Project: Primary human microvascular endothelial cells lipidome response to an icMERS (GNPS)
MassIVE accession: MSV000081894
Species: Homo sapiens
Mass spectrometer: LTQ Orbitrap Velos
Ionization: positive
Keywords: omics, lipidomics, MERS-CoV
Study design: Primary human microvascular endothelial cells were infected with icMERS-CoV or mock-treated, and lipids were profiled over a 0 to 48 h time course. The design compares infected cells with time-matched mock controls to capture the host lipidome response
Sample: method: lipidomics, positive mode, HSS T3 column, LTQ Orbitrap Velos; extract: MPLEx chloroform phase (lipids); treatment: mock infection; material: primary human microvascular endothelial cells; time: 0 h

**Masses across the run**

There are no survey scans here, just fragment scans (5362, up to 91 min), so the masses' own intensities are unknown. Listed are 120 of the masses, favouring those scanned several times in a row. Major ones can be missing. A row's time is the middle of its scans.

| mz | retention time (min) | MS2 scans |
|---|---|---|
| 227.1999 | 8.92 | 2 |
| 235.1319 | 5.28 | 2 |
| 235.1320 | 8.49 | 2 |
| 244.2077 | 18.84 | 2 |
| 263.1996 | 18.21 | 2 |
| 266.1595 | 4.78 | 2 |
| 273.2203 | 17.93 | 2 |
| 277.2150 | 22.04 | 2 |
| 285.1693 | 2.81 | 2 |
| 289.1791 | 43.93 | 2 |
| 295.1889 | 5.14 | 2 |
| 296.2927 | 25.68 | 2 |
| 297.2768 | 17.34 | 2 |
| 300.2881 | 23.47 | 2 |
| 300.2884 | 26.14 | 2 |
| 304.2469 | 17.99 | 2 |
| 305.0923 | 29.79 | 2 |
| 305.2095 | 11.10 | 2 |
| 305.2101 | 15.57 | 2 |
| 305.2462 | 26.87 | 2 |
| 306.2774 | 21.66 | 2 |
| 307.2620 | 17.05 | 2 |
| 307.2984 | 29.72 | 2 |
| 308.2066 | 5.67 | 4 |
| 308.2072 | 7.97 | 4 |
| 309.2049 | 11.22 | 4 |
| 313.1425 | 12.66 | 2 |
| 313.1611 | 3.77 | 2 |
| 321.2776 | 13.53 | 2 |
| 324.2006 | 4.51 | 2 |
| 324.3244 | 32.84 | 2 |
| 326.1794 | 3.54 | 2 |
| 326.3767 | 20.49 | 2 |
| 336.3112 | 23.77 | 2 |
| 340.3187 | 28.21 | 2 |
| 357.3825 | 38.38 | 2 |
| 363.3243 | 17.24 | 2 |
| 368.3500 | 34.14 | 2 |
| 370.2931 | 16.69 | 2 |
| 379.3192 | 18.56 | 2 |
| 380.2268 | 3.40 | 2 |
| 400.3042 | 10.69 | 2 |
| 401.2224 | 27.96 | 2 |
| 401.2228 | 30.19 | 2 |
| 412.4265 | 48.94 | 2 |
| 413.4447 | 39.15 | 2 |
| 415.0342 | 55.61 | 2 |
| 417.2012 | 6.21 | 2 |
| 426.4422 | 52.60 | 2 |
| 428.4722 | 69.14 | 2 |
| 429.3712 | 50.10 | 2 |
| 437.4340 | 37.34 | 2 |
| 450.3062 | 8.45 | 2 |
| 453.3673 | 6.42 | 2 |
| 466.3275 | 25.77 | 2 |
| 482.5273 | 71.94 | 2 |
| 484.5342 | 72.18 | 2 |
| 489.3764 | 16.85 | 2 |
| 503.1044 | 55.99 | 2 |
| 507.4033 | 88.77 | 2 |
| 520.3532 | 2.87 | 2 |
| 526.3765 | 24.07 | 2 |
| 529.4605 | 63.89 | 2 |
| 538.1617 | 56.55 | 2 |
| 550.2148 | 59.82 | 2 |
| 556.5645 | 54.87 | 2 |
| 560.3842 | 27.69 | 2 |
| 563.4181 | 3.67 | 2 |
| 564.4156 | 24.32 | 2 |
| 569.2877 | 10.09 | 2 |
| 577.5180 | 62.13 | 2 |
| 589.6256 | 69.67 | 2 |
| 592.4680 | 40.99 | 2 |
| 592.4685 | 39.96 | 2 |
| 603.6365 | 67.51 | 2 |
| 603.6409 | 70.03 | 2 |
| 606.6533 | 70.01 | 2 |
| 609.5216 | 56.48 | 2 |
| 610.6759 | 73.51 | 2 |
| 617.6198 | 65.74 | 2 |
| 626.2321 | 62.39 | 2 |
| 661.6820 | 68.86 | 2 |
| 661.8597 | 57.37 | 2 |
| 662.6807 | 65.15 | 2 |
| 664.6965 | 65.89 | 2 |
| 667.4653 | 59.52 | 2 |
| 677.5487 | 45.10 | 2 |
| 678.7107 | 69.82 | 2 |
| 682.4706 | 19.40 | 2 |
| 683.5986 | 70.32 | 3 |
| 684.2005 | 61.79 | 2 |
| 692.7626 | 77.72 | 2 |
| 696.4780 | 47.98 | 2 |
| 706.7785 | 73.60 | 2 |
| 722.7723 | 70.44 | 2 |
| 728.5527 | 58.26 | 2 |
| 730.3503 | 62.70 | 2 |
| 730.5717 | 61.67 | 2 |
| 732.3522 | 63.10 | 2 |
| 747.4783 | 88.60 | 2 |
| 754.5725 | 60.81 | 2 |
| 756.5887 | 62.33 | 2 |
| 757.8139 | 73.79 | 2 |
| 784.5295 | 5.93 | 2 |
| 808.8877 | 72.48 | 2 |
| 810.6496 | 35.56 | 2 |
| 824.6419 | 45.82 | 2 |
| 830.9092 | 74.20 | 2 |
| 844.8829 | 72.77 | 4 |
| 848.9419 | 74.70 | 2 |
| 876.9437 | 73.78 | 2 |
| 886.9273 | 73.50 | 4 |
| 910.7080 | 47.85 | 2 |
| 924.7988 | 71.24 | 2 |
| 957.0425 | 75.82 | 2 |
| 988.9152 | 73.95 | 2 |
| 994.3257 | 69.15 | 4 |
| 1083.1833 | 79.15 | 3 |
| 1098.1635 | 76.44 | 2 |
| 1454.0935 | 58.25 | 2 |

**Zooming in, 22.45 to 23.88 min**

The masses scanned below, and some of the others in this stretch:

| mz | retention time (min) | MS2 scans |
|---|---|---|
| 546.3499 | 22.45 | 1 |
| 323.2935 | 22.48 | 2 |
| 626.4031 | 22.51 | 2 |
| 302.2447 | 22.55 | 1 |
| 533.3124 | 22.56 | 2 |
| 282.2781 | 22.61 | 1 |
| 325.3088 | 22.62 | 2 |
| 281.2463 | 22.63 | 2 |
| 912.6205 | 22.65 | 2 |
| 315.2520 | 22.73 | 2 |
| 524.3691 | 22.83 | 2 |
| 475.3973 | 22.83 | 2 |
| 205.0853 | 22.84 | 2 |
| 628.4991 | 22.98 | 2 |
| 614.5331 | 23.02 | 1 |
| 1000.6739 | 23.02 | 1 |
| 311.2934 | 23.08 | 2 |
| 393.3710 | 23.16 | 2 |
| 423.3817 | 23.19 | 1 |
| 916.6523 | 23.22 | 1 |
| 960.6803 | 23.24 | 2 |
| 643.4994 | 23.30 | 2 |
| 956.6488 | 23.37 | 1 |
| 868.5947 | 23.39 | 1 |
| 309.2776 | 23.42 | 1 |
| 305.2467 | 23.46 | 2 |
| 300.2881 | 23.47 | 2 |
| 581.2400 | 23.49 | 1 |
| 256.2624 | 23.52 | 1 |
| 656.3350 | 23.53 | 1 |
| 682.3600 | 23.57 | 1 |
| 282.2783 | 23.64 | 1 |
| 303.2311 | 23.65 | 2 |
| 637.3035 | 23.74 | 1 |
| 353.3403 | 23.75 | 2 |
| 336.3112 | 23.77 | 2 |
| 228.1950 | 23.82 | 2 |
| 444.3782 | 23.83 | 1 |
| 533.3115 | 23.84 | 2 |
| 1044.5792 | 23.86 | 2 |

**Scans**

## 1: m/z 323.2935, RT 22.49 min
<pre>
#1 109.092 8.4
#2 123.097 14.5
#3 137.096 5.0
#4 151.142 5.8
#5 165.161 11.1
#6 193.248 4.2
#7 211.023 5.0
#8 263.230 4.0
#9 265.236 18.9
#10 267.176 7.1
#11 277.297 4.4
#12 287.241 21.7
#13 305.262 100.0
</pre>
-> Ion formula C21H39O2+; adduct and structure open. This scan alone may not settle the call. Much of the strong signal is not assigned to this ion.

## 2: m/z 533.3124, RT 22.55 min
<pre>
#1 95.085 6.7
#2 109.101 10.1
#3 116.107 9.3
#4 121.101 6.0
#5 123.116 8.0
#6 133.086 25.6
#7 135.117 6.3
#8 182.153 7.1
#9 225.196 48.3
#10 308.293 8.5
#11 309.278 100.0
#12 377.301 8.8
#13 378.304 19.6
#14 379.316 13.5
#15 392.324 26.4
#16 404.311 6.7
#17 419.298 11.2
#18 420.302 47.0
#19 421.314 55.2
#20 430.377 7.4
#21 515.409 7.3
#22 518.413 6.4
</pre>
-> Fragments with one fitting formula: 135.117 C10H15+, 123.116 C9H15+, 121.101 C9H13+, 109.101 C8H13+, 95.085 C7H11+. No confident formula. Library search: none.

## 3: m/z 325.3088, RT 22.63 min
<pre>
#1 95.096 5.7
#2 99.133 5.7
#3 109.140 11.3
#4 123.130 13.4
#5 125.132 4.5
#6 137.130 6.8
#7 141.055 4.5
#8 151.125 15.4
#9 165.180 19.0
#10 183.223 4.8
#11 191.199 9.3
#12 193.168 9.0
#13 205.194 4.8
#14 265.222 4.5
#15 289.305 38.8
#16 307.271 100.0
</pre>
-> Ion formula C21H41O2+; adduct and structure open. This scan alone may not settle the call. Much of the strong signal is not assigned to this ion.

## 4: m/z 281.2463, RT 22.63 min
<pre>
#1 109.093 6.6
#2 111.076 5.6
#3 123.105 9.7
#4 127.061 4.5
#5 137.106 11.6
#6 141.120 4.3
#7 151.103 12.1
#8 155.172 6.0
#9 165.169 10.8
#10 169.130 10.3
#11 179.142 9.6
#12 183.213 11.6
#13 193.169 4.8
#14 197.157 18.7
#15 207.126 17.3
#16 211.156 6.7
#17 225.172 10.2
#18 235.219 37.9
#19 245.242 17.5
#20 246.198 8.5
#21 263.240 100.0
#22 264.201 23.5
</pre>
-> Ion formula probably C18H33O2+. Much of the strong signal is not assigned to this ion.

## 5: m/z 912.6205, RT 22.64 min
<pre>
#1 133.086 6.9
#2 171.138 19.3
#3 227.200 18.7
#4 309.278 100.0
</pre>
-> C46H90NO16+; most likely C46H86O16 as [M+NH4]+. No structure assigned.
Candidates for C46H86O16 [M+NH4]+, with the chance of each:
  0.16 CCCCCCCCC=CCCCCCCCC(=O)OCCOCCOCCOCCOCCOCCOCCOCCOCCOCCOCCOC(=O)CCCCC(=O)O (in silico)
  0.84 not listed
Annotated peaks:
  133.086 = C6H13O3+
  171.138 = C10H19O2+
  227.200 = C14H27O2+
  309.278 = C20H37O2+

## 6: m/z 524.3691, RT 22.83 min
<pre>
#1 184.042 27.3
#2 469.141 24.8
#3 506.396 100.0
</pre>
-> Ion formula C26H55NO7P+; adduct and structure open. Much of the strong signal is not assigned to this ion.

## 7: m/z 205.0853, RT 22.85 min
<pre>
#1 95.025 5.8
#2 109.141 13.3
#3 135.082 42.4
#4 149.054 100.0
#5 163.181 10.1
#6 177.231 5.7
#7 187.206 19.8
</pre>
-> Ion formula C12H13O3+; adduct and structure open. This scan alone may not settle the call. Much of the strong signal is not assigned to this ion.

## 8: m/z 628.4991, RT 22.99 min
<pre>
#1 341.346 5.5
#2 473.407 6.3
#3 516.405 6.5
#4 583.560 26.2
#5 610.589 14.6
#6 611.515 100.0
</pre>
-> Ion formula probably C32H70NO10+. This scan alone may not settle the call. Much of the strong signal is not assigned to this ion.

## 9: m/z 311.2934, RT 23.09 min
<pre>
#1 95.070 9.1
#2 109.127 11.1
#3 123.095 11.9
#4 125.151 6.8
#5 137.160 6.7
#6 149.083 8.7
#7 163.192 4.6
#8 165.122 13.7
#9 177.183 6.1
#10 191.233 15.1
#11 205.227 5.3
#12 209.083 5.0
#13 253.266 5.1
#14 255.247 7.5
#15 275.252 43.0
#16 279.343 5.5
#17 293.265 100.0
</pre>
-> Ion formula probably C20H39O2+. Much of the strong signal is not assigned to this ion.

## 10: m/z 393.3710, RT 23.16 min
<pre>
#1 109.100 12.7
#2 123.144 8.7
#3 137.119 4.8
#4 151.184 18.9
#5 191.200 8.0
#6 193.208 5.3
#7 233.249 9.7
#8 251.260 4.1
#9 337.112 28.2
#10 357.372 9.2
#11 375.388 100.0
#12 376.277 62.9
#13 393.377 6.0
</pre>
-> Ion formula probably C26H49O2+. This scan alone may not settle the call. Much of the strong signal is not assigned to this ion.

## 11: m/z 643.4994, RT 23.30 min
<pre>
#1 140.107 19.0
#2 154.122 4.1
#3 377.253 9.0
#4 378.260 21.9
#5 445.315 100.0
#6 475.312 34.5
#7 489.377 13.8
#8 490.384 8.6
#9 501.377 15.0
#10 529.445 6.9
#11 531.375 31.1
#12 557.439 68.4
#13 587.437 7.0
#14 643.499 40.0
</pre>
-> Formula candidates: C34H67N4O7+, score 0.15. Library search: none.

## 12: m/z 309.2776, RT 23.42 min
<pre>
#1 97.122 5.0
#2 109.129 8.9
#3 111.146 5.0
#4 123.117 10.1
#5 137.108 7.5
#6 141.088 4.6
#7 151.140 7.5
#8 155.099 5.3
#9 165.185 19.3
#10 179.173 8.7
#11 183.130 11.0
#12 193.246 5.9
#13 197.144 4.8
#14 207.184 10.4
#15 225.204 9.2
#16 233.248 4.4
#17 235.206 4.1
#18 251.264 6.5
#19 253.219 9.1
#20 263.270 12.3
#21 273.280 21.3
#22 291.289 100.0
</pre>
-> Ion formula probably C20H37O2+. Much of the strong signal is not assigned to this ion.

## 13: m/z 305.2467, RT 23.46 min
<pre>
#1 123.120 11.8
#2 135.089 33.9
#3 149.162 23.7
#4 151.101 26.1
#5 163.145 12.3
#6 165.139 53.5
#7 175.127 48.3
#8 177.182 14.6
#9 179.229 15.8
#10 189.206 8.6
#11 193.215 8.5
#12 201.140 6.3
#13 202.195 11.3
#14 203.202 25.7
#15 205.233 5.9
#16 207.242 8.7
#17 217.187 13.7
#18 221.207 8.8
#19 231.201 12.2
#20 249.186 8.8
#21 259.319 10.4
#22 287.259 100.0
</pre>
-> Ion formula probably C20H33O2+. This scan alone may not settle the call. Much of the strong signal is not assigned to this ion.

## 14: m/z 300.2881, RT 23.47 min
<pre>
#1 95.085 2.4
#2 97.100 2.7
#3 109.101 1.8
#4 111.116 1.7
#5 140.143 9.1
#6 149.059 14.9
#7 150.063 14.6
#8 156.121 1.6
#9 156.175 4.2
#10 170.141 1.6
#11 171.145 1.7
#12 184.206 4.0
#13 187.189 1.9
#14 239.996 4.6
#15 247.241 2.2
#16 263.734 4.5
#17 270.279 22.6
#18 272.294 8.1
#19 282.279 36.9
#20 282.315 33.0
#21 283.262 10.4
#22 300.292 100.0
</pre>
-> Neutral losses: NH3 to 283.262, H2O to 282.279, CO to 272.294, CH2O to 270.279. Fragments with one fitting formula: 156.175 C10H22N+, 140.143 C9H18N+, 97.100 C7H13+, 95.085 C7H11+. No confident formula. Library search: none.

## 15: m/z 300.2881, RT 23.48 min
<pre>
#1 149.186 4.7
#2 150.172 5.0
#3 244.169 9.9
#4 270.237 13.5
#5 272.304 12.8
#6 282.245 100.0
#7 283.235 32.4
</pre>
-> Ion formula probably C18H38NO2+. Much of the strong signal is not assigned to this ion.

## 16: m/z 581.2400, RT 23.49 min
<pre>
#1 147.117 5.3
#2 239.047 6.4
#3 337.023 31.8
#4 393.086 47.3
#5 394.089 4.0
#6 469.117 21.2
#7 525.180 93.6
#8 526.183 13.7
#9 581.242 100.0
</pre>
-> Neutral losses: C4H8 to 525.180. Fragments with one fitting formula: 147.117 C11H15+. Formula candidates: C23H42NaO15+, score 0.25. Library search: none.

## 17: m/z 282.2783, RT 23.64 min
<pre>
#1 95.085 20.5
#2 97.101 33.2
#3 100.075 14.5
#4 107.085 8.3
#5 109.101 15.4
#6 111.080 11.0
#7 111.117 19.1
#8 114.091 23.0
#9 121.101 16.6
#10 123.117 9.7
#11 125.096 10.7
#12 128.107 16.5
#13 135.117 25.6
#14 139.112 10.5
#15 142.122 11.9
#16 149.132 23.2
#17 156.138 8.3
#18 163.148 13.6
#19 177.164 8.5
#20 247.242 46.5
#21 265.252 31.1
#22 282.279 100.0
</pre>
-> Tentatively the lipid FA 18:1 amide (C18H35NO, [M+H]+).
Annotated peaks:
  95.085 = C7H11+
  97.101 = C7H13+
  100.075 = C5H10NO+
  107.085 = C8H11+
  109.101 = C8H13+
  111.080 = C7H11O+
  111.117 = C8H15+
  114.091 = C6H12NO+
  121.101 = C9H13+
  123.117 = C9H15+
  125.096 = C8H13O+
  128.107 = C7H14NO+
  135.117 = C10H15+
  139.112 = C9H15O+
  142.122 = C8H16NO+
  149.132 = C11H17+
  156.138 = C9H18NO+
  247.242 = C18H31+ loss of H2O + NH3
  265.252 = C18H33O+ loss of NH3
  282.279 = precursor

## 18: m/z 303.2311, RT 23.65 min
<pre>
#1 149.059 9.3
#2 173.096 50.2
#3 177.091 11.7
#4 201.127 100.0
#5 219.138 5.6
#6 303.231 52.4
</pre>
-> Ion formula C20H31O2+; adduct and structure open.
Annotated peaks:
  149.059 = C9H9O2+
  173.096 = C12H13O+
  177.091 = C11H13O2+
  201.127 = C14H17O+
  219.138 = C14H19O2+ loss of C6H12
  303.231 = precursor

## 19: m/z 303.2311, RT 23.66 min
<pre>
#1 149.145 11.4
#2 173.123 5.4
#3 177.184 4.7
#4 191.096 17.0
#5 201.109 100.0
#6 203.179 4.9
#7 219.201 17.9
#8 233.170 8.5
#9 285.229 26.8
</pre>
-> Ion formula probably C20H31O2+. This scan alone may not settle the call. Much of the strong signal is not assigned to this ion.

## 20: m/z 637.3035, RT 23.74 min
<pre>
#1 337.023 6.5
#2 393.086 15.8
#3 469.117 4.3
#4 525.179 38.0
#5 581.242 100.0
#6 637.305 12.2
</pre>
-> Ion formula probably C33H51O8P2+. Another ion of the same compound would help confirm this.
Annotated peaks:
  337.023 = C11H15O8P2+
  393.086 = C15H23O8P2+
  469.117 = C21H27O8P2+
  525.179 = C25H35O8P2+
  581.242 = C29H43O8P2+ loss of C4H8
  637.305 = precursor

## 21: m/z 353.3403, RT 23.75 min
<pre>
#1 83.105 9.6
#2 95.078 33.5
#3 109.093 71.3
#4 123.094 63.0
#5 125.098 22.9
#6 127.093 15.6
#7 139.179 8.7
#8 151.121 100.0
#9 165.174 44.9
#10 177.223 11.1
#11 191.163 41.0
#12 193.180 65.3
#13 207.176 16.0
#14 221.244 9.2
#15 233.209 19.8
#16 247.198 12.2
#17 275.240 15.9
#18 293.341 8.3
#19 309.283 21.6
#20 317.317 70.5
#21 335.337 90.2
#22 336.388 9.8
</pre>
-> Ion formula C23H45O2+; adduct and structure open. This scan alone may not settle the call. Much of the strong signal is not assigned to this ion.

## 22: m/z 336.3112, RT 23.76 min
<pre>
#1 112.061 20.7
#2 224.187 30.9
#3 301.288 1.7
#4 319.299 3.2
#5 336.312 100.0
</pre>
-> [M+H]+ of C19H37N5; best candidate, uncertain: CC(C)(C)CC(C)(C)Nc1ncnc(NC(C)(C)CC(C)(C)C)n1. Class: Triazines.
Candidates for C19H37N5 [M+H]+, with the chance of each:
  0.53 CC(C)(C)CC(C)(C)Nc1ncnc(NC(C)(C)CC(C)(C)C)n1
  0.06 2-N,4-N-bis(2-ethylhexyl)-1,3,5-triazine-2,4-diamine, CCCCC(CC)CNc1ncnc(NCC(CC)CCCC)n1
  0.04 CCC(C)(C)C(C)(C)Nc1ncnc(NC(C)(C)C(C)(C)CC)n1
  0.37 not listed
Annotated peaks:
  224.187 = C11H22N5+
  336.312 = precursor

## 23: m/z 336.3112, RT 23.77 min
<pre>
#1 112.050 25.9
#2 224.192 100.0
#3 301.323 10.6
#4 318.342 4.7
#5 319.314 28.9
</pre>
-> Ion formula C19H38N5+; adduct and structure open. This scan alone may not settle the call. Much of the strong signal is not assigned to this ion.

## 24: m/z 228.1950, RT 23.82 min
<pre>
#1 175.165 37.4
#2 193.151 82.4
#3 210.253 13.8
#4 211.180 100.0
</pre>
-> Ion formula probably C13H26NO2+. This scan alone may not settle the call. Much of the strong signal is not assigned to this ion.

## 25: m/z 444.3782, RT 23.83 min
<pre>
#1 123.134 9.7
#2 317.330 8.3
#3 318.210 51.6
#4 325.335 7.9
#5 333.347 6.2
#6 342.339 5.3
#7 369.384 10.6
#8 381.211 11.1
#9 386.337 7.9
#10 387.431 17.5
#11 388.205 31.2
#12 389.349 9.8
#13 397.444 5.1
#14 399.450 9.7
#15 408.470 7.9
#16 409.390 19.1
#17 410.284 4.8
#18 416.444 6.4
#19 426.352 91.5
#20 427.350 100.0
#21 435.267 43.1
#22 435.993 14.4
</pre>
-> Ion formula probably C24H50N3O4+. Much of the strong signal is not assigned to this ion.

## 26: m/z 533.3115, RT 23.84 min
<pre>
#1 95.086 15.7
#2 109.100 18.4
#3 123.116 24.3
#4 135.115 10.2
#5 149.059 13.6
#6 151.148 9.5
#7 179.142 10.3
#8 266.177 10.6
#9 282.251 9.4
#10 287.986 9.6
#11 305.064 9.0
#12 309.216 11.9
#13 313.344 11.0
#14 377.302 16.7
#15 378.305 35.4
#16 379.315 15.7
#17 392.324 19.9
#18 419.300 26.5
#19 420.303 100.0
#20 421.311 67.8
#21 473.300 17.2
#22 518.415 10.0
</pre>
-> Fragments with one fitting formula: 151.148 C11H19+, 123.116 C9H15+, 109.100 C8H13+, 95.086 C7H11+. No confident formula. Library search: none.

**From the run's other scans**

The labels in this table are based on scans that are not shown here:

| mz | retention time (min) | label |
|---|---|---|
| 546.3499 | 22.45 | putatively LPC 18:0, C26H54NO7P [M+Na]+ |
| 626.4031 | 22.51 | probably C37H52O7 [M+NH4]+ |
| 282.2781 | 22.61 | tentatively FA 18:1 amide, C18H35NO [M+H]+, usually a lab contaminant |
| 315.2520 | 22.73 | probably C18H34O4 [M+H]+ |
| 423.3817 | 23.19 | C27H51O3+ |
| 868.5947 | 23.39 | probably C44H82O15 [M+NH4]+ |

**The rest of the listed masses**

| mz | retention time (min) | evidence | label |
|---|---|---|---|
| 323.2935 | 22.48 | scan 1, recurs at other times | probably C21H39O2+ (the spectrum may be mixed) (perhaps background, or a peak's tail) |
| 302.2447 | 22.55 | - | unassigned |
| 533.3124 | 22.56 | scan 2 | unassigned |
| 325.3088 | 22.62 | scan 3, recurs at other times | probably C21H41O2+ (the spectrum may be mixed) (perhaps background, or a peak's tail) |
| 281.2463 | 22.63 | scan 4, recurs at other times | tentatively C18H33O2+ (the spectrum may be mixed) (perhaps background, or a peak's tail) |
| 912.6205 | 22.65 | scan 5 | probably C46H86O16 [M+NH4]+ |
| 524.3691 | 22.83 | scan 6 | probably C26H55NO7P+ (the spectrum may be mixed) |
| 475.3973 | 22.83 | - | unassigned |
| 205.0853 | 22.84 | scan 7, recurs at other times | probably C12H13O3+ (the spectrum may be mixed) (perhaps background, or a peak's tail) |
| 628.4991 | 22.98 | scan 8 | tentatively C32H70NO10+ (the spectrum may be mixed) |
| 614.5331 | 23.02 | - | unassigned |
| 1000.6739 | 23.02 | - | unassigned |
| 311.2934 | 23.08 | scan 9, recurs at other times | tentatively C20H39O2+ (the spectrum may be mixed) (perhaps background, or a peak's tail) |
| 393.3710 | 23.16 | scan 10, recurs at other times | tentatively C26H49O2+ (the spectrum may be mixed) (perhaps background, or a peak's tail) |
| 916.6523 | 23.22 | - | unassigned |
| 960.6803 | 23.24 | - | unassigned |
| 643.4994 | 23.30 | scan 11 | unassigned |
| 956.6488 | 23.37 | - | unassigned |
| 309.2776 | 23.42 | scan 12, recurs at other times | tentatively C20H37O2+ (the spectrum may be mixed) (perhaps background, or a peak's tail) |
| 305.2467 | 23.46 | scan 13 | tentatively C20H33O2+ (the spectrum may be mixed) |
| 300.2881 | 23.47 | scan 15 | tentatively C18H38NO2+ (the spectrum may be mixed) |
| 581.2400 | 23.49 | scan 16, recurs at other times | unassigned (perhaps background, or a peak's tail) |
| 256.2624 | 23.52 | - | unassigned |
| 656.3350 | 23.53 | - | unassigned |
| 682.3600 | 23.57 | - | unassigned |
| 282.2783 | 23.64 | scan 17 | tentatively FA 18:1 amide, C18H35NO [M+H]+, usually a lab contaminant |
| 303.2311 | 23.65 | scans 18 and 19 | C20H31O2+ |
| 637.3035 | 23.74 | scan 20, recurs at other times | tentatively C33H51O8P2+ (perhaps background, or a peak's tail) |
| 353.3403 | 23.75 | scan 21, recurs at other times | probably C23H45O2+ (the spectrum may be mixed) (perhaps background, or a peak's tail) |
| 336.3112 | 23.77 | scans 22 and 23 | tentatively CC(C)(C)CC(C)(C)Nc1ncnc(NC(C)(C)CC(C)(C)C)n1, C19H37N5 [M+H]+, usually a lab contaminant |
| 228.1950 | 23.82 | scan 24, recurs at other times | tentatively C13H26NO2+ (the spectrum may be mixed) (perhaps background, or a peak's tail) |
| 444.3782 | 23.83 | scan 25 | tentatively C24H50N3O4+ (the spectrum may be mixed) |
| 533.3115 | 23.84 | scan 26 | unassigned |
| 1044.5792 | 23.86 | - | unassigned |